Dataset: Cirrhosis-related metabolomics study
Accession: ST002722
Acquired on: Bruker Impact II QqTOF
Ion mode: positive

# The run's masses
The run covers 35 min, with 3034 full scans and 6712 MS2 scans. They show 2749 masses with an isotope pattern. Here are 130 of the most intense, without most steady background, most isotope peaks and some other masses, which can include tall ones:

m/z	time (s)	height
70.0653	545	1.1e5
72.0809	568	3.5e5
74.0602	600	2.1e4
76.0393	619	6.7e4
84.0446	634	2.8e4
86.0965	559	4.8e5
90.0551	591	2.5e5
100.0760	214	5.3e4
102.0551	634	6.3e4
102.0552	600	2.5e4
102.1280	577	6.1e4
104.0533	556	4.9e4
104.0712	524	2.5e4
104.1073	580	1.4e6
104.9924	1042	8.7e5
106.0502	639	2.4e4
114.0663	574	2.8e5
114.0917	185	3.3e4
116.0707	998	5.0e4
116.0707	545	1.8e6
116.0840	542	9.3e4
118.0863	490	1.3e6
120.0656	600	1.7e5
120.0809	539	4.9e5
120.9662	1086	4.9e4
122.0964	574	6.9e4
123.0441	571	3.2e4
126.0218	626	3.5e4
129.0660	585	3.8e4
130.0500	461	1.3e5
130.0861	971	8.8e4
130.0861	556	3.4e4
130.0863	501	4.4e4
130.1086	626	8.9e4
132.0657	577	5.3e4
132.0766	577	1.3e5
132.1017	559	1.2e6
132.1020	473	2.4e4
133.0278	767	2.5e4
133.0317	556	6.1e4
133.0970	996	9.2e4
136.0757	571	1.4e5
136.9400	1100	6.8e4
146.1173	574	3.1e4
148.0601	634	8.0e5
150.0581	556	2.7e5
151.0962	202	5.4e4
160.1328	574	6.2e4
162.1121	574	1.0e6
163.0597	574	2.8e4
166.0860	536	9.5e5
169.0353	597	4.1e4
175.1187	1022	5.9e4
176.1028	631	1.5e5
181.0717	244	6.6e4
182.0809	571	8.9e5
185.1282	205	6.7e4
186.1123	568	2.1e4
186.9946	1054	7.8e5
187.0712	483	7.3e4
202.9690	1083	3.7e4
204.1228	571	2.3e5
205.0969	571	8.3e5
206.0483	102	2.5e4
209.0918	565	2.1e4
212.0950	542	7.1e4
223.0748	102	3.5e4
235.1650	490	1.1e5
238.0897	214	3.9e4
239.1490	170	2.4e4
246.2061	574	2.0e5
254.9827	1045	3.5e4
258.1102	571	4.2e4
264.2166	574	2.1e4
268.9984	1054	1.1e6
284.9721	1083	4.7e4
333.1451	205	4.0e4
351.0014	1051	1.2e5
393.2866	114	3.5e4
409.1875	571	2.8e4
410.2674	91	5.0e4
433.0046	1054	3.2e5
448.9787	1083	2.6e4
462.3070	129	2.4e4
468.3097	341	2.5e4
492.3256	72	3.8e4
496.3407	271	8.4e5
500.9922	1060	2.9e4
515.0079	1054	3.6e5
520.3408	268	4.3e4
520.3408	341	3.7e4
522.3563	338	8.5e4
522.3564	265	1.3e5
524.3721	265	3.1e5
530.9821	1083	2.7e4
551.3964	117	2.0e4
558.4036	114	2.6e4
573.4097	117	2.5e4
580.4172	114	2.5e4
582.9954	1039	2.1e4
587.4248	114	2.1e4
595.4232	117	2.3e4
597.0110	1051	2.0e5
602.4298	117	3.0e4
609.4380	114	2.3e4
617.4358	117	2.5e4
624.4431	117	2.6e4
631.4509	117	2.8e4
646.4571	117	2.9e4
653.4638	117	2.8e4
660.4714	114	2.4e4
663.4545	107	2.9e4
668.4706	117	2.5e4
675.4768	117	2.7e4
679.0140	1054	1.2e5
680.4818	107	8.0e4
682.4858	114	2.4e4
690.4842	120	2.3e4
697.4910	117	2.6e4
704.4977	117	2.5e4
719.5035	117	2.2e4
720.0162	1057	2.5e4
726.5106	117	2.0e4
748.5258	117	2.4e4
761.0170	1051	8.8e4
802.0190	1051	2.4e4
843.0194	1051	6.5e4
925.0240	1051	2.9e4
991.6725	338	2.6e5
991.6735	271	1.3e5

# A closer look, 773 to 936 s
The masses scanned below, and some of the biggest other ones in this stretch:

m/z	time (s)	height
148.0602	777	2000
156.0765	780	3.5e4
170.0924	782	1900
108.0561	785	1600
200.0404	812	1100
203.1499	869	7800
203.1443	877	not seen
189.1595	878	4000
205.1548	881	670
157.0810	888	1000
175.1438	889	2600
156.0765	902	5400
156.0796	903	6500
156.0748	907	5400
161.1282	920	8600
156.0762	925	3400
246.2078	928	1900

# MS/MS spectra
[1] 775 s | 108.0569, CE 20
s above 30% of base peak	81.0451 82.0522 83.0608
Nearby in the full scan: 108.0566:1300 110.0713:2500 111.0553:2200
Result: Composition C5H6N3+; not identified further. This scan alone may not settle the call.
Annotated peaks:
- m/z 81.0451 C4H5N2+ (loss of HCN)

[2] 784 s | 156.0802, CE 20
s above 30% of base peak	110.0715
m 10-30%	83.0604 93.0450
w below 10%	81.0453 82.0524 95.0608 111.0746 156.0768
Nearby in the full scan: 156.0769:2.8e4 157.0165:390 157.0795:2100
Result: Candidate ion formulas, none certain: C4H15NO3P+ 0.15. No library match.

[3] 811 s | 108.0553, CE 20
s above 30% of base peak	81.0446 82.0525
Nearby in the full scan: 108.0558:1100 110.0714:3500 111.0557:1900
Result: C5H6N3+; most likely C5H5N3 as [M+H]+. No structure assigned.
Annotated peaks:
- m/z 81.0446 C4H5N2+ (loss of HCN)

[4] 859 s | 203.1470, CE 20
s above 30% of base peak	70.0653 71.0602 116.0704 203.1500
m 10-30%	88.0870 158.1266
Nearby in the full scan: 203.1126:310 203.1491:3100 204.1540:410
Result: Losses from the precursor: CH3NO to 158.1266. No formula scored well. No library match.

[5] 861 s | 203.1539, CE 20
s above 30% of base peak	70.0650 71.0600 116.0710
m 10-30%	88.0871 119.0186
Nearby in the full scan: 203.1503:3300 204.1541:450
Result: Small ions: 71.0600 C3H7N2+, 70.0650 C4H8N+. No formula scored well. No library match.

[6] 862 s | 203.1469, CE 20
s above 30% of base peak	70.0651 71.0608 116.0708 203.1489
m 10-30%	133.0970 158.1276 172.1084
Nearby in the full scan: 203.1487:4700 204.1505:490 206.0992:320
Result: Small ions: 158.1276 C7H16N3O+. No formula scored well. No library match.

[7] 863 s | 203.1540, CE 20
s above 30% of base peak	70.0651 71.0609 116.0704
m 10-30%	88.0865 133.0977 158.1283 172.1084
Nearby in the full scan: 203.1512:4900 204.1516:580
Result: Small ions: 71.0609 C3H7N2+, 70.0651 C4H8N+. No formula scored well. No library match.

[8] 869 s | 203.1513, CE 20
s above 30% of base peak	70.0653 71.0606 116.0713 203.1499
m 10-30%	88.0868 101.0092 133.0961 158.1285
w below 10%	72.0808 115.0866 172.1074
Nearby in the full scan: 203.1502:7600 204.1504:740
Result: Composition C8H19N4O2+; not identified further.
Annotated peaks:
- m/z 203.1499 C8H19N4O2+ (precursor)
- m/z 172.1074 C7H14N3O2+ (loss of CH5N)
- m/z 158.1285 C7H16N3O+ (loss of CH3NO)
- m/z 133.0961 C5H13N2O2+ (loss of C3H6N2)
- m/z 116.0713 C5H10NO2+ (loss of C3H9N3)
- m/z 115.0866 C5H11N2O+ (loss of C3H8N2O)
- m/z 88.0868 C3H10N3+
- m/z 72.0808 C4H10N+
- m/z 71.0606 C3H7N2+
- m/z 70.0653 C4H8N+
Structure candidates for C8H18N4O2 [M+H]+, most likely first:
- Symmetric dimethylarginine, CN=C(NC)NCCCC(N)C(=O)O: 0.16
- N,N-dimethylarginine, [H]N=C(NCCCC(N)C(=O)O)N(C)C: 0.04
- not listed: 0.80

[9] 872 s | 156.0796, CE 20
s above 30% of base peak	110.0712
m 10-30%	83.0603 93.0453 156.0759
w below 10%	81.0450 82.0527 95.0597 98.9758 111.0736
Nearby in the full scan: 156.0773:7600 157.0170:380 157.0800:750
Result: [M+H]+ of C6H9N3O2; a weak lead is histidine, NC(Cc1c[nH]cn1)C(=O)O or something close to it. Likely class: Carboxylic acids and derivatives.
Annotated peaks:
- m/z 156.0759 C6H10N3O2+ (precursor)
- m/z 110.0712 C5H8N3+ (loss of CH2O2)
- m/z 95.0597 C5H7N2+ (loss of CH3NO2)
- m/z 93.0453 C5H5N2+ (loss of CH5NO2)
- m/z 83.0603 C4H7N2+ (loss of C2H3NO2)
- m/z 81.0450 C4H5N2+ (loss of C2H5NO2)
Structure candidates for C6H9N3O2 [M+H]+, most likely first:
- histidine, NC(Cc1c[nH]cn1)C(=O)O: 0.30
- 3-Imidazolyl-alanine, NC(Cc1ncc[nH]1)C(=O)O: 0.04
- not listed: 0.66

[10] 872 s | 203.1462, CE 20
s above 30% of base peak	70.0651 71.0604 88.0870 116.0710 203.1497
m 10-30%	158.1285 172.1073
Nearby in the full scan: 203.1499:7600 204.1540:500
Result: No formula scored well. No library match.

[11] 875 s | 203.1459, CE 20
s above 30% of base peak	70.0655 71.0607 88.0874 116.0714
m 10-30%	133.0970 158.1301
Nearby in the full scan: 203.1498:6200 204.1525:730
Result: No formula scored well. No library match.

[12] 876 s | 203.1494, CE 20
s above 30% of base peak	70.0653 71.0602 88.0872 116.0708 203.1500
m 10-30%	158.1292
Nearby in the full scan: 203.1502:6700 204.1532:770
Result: [M+H]+ of C8H18N4O2; a weak lead is Symmetric dimethylarginine, CN=C(NC)NCCCC(N)C(=O)O or something close to it. Likely class: Carboxylic acids and derivatives.
Annotated peaks:
- m/z 203.1500 C8H19N4O2+ (precursor)
- m/z 158.1292 C7H16N3O+ (loss of CH3NO)
- m/z 116.0708 C5H10NO2+ (loss of C3H9N3)
- m/z 88.0872 C3H10N3+
- m/z 71.0602 C3H7N2+
- m/z 70.0653 C4H8N+
Structure candidates for C8H18N4O2 [M+H]+, most likely first:
- Symmetric dimethylarginine, CN=C(NC)NCCCC(N)C(=O)O: 0.44
- C[N+](C)=C(N)NCCCC(N)C(=O)[O-]: 0.05
- not listed: 0.51

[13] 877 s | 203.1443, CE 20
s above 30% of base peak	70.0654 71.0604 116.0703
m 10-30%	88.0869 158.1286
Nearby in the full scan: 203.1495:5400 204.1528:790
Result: No formula scored well. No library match.

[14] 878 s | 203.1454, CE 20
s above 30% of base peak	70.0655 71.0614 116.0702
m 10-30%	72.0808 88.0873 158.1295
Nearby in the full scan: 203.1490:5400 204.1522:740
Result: No formula scored well. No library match.

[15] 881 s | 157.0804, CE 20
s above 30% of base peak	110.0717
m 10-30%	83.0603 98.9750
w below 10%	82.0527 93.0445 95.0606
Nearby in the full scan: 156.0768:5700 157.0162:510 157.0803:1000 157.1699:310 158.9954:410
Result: [M+H]+ of C6H9N3O2, probably histidine, NC(Cc1c[nH]cn1)C(=O)O. Likely class: Carboxylic acids and derivatives. The selected precursor is its M+1 isotope peak.

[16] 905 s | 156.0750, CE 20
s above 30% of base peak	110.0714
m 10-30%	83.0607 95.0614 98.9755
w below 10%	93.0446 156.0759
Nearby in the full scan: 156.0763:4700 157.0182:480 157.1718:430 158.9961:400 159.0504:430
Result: Tentatively histidine, NC(Cc1c[nH]cn1)C(=O)O (C6H9N3O2, [M+H]+). Likely class: Carboxylic acids and derivatives.
Annotated peaks:
- m/z 156.0759 C6H10N3O2+ (precursor)
- m/z 110.0714 C5H8N3+ (loss of CH2O2)
- m/z 95.0614 C5H7N2+ (loss of CH3NO2)
- m/z 93.0446 C5H5N2+ (loss of CH5NO2)
- m/z 83.0607 C4H7N2+ (loss of C2H3NO2)
Structure candidates for C6H9N3O2 [M+H]+, most likely first:
- histidine, NC(Cc1c[nH]cn1)C(=O)O: 0.69
- not listed: 0.31

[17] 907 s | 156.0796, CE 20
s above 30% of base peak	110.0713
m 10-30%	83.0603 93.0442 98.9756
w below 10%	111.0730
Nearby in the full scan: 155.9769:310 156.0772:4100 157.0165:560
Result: [M+H]+ of C6H9N3O2; a weak lead is histidine, NC(Cc1c[nH]cn1)C(=O)O or something close to it. Likely class: Carboxylic acids and derivatives.
Annotated peaks:
- m/z 110.0713 C5H8N3+ (loss of CH2O2)
- m/z 93.0442 C5H5N2+ (loss of CH5NO2)
- m/z 83.0603 C4H7N2+ (loss of C2H3NO2)
Structure candidates for C6H9N3O2 [M+H]+, most likely first:
- histidine, NC(Cc1c[nH]cn1)C(=O)O: 0.29
- 3-Imidazolyl-alanine, NC(Cc1ncc[nH]1)C(=O)O: 0.04
- not listed: 0.67

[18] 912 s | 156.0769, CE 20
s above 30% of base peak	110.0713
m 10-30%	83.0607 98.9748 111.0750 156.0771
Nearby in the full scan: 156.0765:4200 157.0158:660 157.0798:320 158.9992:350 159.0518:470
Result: Tentatively histidine, NC(Cc1c[nH]cn1)C(=O)O (C6H9N3O2, [M+H]+). Likely class: Carboxylic acids and derivatives.
Annotated peaks:
- m/z 156.0771 C6H10N3O2+ (precursor)
- m/z 110.0713 C5H8N3+ (loss of CH2O2)
- m/z 83.0607 C4H7N2+ (loss of C2H3NO2)
Structure candidates for C6H9N3O2 [M+H]+, most likely first:
- histidine, NC(Cc1c[nH]cn1)C(=O)O: 0.69
- not listed: 0.31

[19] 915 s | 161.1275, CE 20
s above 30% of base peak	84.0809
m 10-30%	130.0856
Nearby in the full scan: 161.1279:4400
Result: Composition C7H17N2O2+; not identified further.
Annotated peaks:
- m/z 130.0856 C6H12NO2+ (loss of CH5N)
- m/z 84.0809 C5H10N+ (loss of C2H7NO2)

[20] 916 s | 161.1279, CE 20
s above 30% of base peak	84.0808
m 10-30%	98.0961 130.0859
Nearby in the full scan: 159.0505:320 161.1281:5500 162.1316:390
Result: Composition C7H17N2O2+; not identified further.
Annotated peaks:
- m/z 130.0859 C6H12NO2+ (loss of CH5N)
- m/z 98.0961 C6H12N+ (loss of CH5NO2)
- m/z 84.0808 C5H10N+ (loss of C2H7NO2)

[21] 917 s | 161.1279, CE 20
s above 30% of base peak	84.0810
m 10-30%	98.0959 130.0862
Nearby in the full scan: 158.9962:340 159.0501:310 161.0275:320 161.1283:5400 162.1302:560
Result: Composition C7H17N2O2+; not identified further.
Annotated peaks:
- m/z 130.0862 C6H12NO2+ (loss of CH5N)
- m/z 98.0959 C6H12N+ (loss of CH5NO2)
- m/z 84.0810 C5H10N+ (loss of C2H7NO2)

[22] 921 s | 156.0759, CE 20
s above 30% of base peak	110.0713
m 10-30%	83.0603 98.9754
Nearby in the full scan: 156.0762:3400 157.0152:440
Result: Tentatively histidine, NC(Cc1c[nH]cn1)C(=O)O (C6H9N3O2, [M+H]+). Likely class: Carboxylic acids and derivatives.
Annotated peaks:
- m/z 110.0713 C5H8N3+ (loss of CH2O2)
- m/z 83.0603 C4H7N2+ (loss of C2H3NO2)
Structure candidates for C6H9N3O2 [M+H]+, most likely first:
- histidine, NC(Cc1c[nH]cn1)C(=O)O: 0.69
- not listed: 0.31

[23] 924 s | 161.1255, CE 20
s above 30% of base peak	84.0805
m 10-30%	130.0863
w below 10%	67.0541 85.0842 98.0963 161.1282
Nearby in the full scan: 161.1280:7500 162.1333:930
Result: No formula scored well. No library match.

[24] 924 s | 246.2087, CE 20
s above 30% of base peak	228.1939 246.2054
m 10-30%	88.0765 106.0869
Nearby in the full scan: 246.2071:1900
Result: Best ion formula, uncertain: C13H28NO3+.
Annotated peaks:
- m/z 246.2054 C13H28NO3+ (precursor)
- m/z 228.1939 C13H26NO2+ (loss of H2O)
- m/z 106.0869 C4H12NO2+
- m/z 88.0765 C4H10NO+
Structure candidates, most likely first:
- N,N-bis(2-hydroxyethyl)nonanamide, CCCCCCCCC(=O)N(CCO)CCO as [M+H]+: 0.05
- Tridecanoic acid, 13-oxo-, O=CCCCCCCCCCCCC(=O)O as [M+NH4]+: 0.04
- N-(1,3-dihydroxybutan-2-yl)nonanamide, CCCCCCCCC(=O)NC(CO)C(C)O as [M+H]+: 0.03
- not listed: 0.88

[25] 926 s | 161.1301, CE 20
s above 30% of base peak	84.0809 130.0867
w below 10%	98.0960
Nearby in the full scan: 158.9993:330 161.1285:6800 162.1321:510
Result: Composition C7H17N2O2+; not identified further. Likely class: Carboxylic acids and derivatives.
Annotated peaks:
- m/z 130.0867 C6H12NO2+ (loss of CH5N)
- m/z 98.0960 C6H12N+ (loss of CH5NO2)
- m/z 84.0809 C5H10N+ (loss of C2H7NO2)

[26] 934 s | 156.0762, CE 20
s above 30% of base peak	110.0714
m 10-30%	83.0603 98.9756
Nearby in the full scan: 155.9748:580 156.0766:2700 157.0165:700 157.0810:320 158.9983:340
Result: Tentatively histidine, NC(Cc1c[nH]cn1)C(=O)O (C6H9N3O2, [M+H]+). Likely class: Carboxylic acids and derivatives.
Annotated peaks:
- m/z 110.0714 C5H8N3+ (loss of CH2O2)
- m/z 83.0603 C4H7N2+ (loss of C2H3NO2)
Structure candidates for C6H9N3O2 [M+H]+, most likely first:
- histidine, NC(Cc1c[nH]cn1)C(=O)O: 0.69
- not listed: 0.31

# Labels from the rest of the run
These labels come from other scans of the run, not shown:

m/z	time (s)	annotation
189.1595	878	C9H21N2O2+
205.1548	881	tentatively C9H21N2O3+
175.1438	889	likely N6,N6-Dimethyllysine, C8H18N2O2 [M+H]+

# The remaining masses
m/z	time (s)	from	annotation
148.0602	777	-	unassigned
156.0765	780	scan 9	tentatively histidine or an isomer, C6H9N3O2 [M+H]+
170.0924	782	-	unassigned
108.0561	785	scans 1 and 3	probably C5H5N3 [M+H]+
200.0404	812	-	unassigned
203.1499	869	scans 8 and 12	tentatively Symmetric dimethylarginine or an isomer, C8H18N4O2 [M+H]+
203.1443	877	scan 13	unassigned
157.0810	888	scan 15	perhaps an isotope peak of C6H10N3O2+
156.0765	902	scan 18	tentatively histidine, C6H9N3O2 [M+H]+
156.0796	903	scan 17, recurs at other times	tentatively histidine or an isomer, C6H9N3O2 [M+H]+ (perhaps background, or a peak's tail)
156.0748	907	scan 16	tentatively histidine, C6H9N3O2 [M+H]+
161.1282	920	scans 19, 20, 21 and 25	C7H17N2O2+
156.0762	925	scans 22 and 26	tentatively histidine, C6H9N3O2 [M+H]+
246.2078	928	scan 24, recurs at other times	tentatively C13H28NO3+ (perhaps background, or a peak's tail)